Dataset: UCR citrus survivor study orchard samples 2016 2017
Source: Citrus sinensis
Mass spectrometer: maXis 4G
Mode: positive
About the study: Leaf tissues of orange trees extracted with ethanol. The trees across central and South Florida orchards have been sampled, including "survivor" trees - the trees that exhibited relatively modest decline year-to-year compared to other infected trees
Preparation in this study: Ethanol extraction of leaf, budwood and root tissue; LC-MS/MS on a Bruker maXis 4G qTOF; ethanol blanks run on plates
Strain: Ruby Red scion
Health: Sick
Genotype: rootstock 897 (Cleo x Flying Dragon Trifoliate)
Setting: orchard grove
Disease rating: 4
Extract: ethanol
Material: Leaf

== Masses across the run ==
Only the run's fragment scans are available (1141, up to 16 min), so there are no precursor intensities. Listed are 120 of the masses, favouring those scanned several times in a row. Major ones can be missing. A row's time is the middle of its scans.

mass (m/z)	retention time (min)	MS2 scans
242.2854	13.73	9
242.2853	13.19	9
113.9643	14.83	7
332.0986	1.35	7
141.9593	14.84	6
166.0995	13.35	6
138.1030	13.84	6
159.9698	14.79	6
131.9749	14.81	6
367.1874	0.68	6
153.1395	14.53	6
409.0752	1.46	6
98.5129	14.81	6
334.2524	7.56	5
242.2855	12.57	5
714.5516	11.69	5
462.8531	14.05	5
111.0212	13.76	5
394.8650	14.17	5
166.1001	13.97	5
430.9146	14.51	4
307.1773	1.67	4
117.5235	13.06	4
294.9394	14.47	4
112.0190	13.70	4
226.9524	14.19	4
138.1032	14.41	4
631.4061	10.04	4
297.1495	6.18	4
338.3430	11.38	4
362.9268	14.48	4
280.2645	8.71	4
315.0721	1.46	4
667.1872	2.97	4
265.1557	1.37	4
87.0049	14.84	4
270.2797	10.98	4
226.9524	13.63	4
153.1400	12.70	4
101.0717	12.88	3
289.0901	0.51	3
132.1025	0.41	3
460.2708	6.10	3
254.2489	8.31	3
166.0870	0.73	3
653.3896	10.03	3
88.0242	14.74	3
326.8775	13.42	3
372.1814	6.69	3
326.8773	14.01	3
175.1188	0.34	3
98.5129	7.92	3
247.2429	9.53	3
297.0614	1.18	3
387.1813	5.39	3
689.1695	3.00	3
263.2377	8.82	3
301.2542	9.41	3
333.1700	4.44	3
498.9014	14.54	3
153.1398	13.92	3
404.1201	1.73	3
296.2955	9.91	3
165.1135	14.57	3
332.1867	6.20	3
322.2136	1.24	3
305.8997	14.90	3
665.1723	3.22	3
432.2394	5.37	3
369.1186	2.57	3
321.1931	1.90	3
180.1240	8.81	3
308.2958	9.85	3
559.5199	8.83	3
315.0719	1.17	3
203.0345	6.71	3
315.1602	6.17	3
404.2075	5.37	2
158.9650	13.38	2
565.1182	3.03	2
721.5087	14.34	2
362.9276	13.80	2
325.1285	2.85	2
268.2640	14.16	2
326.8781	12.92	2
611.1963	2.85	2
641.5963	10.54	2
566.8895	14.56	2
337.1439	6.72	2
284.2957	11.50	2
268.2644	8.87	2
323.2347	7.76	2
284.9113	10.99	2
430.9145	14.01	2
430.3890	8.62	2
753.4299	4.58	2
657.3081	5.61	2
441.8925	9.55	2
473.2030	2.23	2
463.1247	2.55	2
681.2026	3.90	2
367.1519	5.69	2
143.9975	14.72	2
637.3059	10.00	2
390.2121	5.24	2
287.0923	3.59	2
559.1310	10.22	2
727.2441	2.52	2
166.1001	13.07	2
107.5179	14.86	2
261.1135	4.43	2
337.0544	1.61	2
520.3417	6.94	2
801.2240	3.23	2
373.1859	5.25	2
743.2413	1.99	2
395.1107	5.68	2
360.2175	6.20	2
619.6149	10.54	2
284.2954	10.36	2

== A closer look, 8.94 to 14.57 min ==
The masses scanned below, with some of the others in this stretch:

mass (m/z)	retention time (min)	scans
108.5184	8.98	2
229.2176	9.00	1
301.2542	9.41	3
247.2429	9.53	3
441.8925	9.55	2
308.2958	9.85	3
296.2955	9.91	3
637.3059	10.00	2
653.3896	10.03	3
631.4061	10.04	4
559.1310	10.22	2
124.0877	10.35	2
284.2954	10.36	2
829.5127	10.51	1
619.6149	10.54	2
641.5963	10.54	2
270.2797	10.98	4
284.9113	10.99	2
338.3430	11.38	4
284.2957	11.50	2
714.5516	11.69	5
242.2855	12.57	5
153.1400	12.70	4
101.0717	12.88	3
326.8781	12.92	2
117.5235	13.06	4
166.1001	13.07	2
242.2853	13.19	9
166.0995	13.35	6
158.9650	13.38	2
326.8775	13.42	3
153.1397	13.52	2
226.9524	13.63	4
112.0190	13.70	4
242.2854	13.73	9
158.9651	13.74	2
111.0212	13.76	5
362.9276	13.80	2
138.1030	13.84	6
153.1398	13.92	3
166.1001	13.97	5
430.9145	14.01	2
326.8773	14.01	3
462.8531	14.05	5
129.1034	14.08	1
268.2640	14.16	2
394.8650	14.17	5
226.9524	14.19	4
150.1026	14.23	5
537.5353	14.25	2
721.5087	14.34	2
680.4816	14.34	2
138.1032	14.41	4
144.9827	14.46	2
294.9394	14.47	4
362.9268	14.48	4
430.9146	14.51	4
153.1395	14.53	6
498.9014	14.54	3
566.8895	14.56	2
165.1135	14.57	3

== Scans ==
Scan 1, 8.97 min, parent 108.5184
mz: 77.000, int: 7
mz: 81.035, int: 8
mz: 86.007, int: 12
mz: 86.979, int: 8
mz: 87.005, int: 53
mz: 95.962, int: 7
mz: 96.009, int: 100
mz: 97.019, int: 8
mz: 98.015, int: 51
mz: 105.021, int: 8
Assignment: Unknown.

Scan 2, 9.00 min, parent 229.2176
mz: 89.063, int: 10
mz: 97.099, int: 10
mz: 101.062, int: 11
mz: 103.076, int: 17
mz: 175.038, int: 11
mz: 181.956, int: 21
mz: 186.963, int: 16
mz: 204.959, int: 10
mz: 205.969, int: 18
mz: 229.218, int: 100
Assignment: Ion formula probably C14H29O2+. This scan alone may not settle the call.

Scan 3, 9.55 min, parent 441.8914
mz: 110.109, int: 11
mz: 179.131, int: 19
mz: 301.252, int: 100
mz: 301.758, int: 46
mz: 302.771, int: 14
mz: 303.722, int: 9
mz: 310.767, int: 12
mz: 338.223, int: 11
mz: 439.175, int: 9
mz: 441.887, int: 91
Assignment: No annotation.

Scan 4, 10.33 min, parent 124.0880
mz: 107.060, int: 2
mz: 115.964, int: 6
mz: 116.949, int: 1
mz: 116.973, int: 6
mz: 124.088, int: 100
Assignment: Ion formula probably C6H10N3+.

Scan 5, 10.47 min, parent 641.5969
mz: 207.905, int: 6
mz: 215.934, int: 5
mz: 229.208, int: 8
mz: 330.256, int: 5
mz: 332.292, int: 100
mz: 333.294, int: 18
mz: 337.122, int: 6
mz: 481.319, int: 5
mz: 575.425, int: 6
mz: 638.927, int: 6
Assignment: Composition C40H78N2NaO2+; not identified further. Another ion of the same compound would help confirm this. Estimated probability 0.91.

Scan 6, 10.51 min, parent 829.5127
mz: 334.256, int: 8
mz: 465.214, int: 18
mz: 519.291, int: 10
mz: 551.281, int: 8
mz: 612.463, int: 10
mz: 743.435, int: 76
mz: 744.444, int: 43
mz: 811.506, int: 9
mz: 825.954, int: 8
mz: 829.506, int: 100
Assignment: Losses from the precursor: H2O to 811.506.

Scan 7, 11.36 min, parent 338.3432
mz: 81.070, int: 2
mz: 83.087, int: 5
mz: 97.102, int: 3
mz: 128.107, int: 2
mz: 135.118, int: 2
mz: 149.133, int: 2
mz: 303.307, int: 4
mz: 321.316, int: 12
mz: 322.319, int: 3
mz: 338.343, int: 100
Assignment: Losses: H3N (ammonia) to 321.316. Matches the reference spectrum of FA 22:1 amide: C22H43NO, ion [M+H]+. The chain is known only by its carbons and double bonds. Class: fatty acid amide.

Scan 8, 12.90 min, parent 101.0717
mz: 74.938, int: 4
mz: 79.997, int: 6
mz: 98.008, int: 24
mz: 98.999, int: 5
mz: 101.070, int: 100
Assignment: Ion formula probably C4H9N2O+. This scan alone may not settle the call.

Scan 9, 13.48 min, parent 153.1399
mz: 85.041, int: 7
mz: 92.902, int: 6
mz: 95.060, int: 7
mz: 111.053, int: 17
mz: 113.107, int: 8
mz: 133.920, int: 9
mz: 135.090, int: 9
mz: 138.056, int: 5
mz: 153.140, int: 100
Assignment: Ion formula probably C9H17N2+. This scan alone may not settle the call.

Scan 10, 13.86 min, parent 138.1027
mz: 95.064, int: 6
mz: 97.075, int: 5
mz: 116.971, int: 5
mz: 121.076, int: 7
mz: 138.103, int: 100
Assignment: Fragment formulas: 121.076 C7H9N2+, 97.075 C5H9N2+. Composition C7H12N3+; not identified further. Estimated probability 1.00.

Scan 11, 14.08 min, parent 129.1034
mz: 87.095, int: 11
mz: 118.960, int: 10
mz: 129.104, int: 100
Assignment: Composition C6H13N2O+; not identified further. This scan alone may not settle the call.

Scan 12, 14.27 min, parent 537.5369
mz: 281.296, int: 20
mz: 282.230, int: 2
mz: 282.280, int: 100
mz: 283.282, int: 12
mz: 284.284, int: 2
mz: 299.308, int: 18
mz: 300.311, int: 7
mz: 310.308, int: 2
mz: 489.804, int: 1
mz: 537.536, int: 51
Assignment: Tentatively N-[2-(hexadecanoylamino)ethyl]hexadecanamide, CCCCCCCCCCCCCCCC(=O)NCCNC(=O)CCCCCCCCCCCCCCC or a related isomer (C34H68N2O2, [M+H]+). Estimated probability 0.68. Class: Fatty Acyls.

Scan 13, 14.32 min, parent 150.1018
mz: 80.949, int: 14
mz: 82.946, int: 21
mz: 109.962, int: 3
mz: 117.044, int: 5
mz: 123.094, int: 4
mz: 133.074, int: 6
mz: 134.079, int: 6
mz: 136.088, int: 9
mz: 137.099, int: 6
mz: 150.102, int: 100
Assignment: Ion formula probably C8H12N3+. This scan alone may not settle the call.

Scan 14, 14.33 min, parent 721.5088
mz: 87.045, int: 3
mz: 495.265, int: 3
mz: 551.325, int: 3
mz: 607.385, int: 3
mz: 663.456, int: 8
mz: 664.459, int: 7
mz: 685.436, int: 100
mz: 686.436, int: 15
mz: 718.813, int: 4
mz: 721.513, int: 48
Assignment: Ion formula probably C44H70N2O4P+. Another ion of the same compound would help confirm this. Much of the strong signal is not assigned to this ion.

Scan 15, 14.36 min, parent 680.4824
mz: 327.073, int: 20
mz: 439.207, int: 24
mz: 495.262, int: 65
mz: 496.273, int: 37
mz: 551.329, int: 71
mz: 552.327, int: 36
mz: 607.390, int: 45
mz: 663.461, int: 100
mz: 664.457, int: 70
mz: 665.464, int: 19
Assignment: Losses from the precursor: NH3 to 663.461. Ion formula probably C42H67NO4P+. Estimated probability 0.83. Class: Organic phosphoric acids and derivatives.

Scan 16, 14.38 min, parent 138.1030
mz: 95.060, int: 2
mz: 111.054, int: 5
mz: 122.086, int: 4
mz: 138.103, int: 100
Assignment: Ion formula probably C7H12N3+. Estimated probability 0.89.
Possible structures (probability):
- 2-propylpyrazin-1-ium-1-amine, CCCc1cncc[n+]1N as [M]+: 0.26
- 1-(1,4-diazepin-1-yl)ethanamine, CC(N)N1C=CC=NC=C1 as [M+H]+: 0.05
- 2-prop-2-enyl-2H-pyrimidin-1-amine, C=CCC1N=CC=CN1N as [M+H]+: 0.03
- none of these: 0.66

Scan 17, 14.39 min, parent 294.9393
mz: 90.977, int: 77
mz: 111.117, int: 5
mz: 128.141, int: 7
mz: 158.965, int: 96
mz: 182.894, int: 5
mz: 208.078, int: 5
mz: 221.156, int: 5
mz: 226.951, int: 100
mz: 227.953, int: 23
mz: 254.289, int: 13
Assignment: Likely salt cluster ion. Estimated probability 0.97.

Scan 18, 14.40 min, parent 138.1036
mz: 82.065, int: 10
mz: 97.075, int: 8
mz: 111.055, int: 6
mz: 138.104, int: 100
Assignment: Ion formula probably C7H12N3+. This scan alone may not settle the call. Estimated probability 0.87.

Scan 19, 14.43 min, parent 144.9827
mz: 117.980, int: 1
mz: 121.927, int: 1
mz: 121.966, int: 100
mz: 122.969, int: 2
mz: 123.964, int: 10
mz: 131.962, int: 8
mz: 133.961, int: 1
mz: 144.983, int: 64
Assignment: Likely inorganic or metal-containing ion. This scan alone may not settle the call. Estimated probability 0.62.

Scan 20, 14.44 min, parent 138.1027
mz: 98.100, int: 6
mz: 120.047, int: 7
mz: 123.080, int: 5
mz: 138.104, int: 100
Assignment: Likely formula C7H11N3 ([M+H]+, ion C7H12N3+).

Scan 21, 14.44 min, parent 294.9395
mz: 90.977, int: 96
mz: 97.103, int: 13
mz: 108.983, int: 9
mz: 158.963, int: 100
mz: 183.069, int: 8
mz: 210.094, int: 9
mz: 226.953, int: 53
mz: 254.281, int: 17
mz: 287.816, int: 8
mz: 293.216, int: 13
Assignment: Likely salt cluster ion. Estimated probability 0.80.

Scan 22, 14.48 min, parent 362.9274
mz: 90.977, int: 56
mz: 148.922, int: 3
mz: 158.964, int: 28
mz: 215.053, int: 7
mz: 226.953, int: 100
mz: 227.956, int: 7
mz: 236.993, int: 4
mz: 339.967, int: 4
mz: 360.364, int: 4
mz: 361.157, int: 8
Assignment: Likely salt cluster ion. Estimated probability 0.80.

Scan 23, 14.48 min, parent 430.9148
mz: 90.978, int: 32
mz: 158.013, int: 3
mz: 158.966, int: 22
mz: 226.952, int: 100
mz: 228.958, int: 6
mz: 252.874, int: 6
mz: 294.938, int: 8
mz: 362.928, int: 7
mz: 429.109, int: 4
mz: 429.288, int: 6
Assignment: Likely salt cluster ion. Estimated probability 0.80.

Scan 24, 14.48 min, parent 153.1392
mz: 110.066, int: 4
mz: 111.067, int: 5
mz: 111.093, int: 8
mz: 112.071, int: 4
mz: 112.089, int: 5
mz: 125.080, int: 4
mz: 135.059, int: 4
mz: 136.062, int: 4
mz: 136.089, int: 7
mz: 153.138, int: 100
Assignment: Losses from the precursor: C3H6 to 111.093. Composition C9H17N2+; not identified further. This scan alone may not settle the call.

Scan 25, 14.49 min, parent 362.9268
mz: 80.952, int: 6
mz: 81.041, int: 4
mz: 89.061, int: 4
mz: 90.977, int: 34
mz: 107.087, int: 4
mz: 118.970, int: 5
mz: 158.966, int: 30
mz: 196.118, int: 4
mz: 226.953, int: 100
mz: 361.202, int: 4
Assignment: Likely salt cluster ion. Estimated probability 0.80.

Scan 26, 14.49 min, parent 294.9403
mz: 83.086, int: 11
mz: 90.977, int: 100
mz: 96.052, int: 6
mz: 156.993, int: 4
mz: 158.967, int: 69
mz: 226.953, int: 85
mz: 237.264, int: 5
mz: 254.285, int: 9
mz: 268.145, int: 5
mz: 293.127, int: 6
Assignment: Likely salt cluster ion. Estimated probability 0.97.

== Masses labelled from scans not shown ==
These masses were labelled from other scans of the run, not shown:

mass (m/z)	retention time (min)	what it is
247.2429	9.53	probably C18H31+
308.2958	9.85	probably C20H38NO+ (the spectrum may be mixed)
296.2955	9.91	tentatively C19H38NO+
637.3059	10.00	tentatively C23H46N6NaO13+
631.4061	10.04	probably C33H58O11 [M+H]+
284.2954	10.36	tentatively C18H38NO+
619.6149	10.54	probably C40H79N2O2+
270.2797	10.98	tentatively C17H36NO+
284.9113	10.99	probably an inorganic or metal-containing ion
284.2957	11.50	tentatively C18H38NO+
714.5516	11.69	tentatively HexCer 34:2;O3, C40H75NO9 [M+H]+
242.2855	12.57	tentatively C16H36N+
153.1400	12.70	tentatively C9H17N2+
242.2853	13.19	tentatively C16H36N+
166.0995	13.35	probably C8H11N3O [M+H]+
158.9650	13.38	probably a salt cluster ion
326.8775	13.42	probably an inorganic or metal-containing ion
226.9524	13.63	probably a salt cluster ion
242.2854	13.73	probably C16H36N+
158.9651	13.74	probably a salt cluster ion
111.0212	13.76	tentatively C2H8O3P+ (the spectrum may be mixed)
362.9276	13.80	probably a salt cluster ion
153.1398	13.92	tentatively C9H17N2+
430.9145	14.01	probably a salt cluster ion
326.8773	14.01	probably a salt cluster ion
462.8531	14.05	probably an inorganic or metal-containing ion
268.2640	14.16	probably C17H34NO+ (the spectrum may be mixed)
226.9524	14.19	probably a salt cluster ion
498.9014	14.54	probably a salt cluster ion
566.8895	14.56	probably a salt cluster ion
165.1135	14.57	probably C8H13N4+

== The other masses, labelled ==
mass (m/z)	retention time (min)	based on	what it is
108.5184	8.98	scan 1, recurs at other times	unknown (perhaps background, or a peak's tail)
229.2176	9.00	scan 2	tentatively C14H29O2+
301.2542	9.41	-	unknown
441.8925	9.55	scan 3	unknown
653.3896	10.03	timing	probably [M+Na]+ of the molecule that gives 631.4061 (C33H58O11)
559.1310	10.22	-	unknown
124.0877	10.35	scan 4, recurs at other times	tentatively C6H10N3+ (perhaps background, or a peak's tail)
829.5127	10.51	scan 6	unknown
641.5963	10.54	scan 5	probably C40H78N2NaO2+
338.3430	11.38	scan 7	putatively FA 22:1 amide, C22H43NO [M+H]+, usually a lab contaminant
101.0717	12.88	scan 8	tentatively C4H9N2O+
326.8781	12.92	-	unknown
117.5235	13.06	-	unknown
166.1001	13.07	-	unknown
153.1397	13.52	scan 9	tentatively C9H17N2+
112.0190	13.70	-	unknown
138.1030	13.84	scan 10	C7H12N3+
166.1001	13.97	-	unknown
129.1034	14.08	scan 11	probably C6H13N2O+
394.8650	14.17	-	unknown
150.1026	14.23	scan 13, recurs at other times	tentatively C8H12N3+ (perhaps background, or a peak's tail)
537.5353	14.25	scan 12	tentatively N-[2-(hexadecanoylamino)ethyl]hexadecanamide or an isomer, C34H68N2O2 [M+H]+, usually a lab contaminant
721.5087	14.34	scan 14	tentatively C44H70N2O4P+ (the spectrum may be mixed)
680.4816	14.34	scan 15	tentatively C42H67NO4P+
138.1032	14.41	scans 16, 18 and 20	probably C7H11N3 [M+H]+
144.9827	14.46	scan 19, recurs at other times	probably an inorganic or metal-containing ion (perhaps background, or a peak's tail)
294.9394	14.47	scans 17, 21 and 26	probably a salt cluster ion
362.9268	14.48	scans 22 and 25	probably a salt cluster ion
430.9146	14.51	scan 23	probably a salt cluster ion
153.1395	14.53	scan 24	probably C9H17N2+

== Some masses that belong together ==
- At 10.04 min, 2 masses probably come from one molecule, C33H58O11: 631.4061 [M+H]+ and 653.3896 [M+Na]+.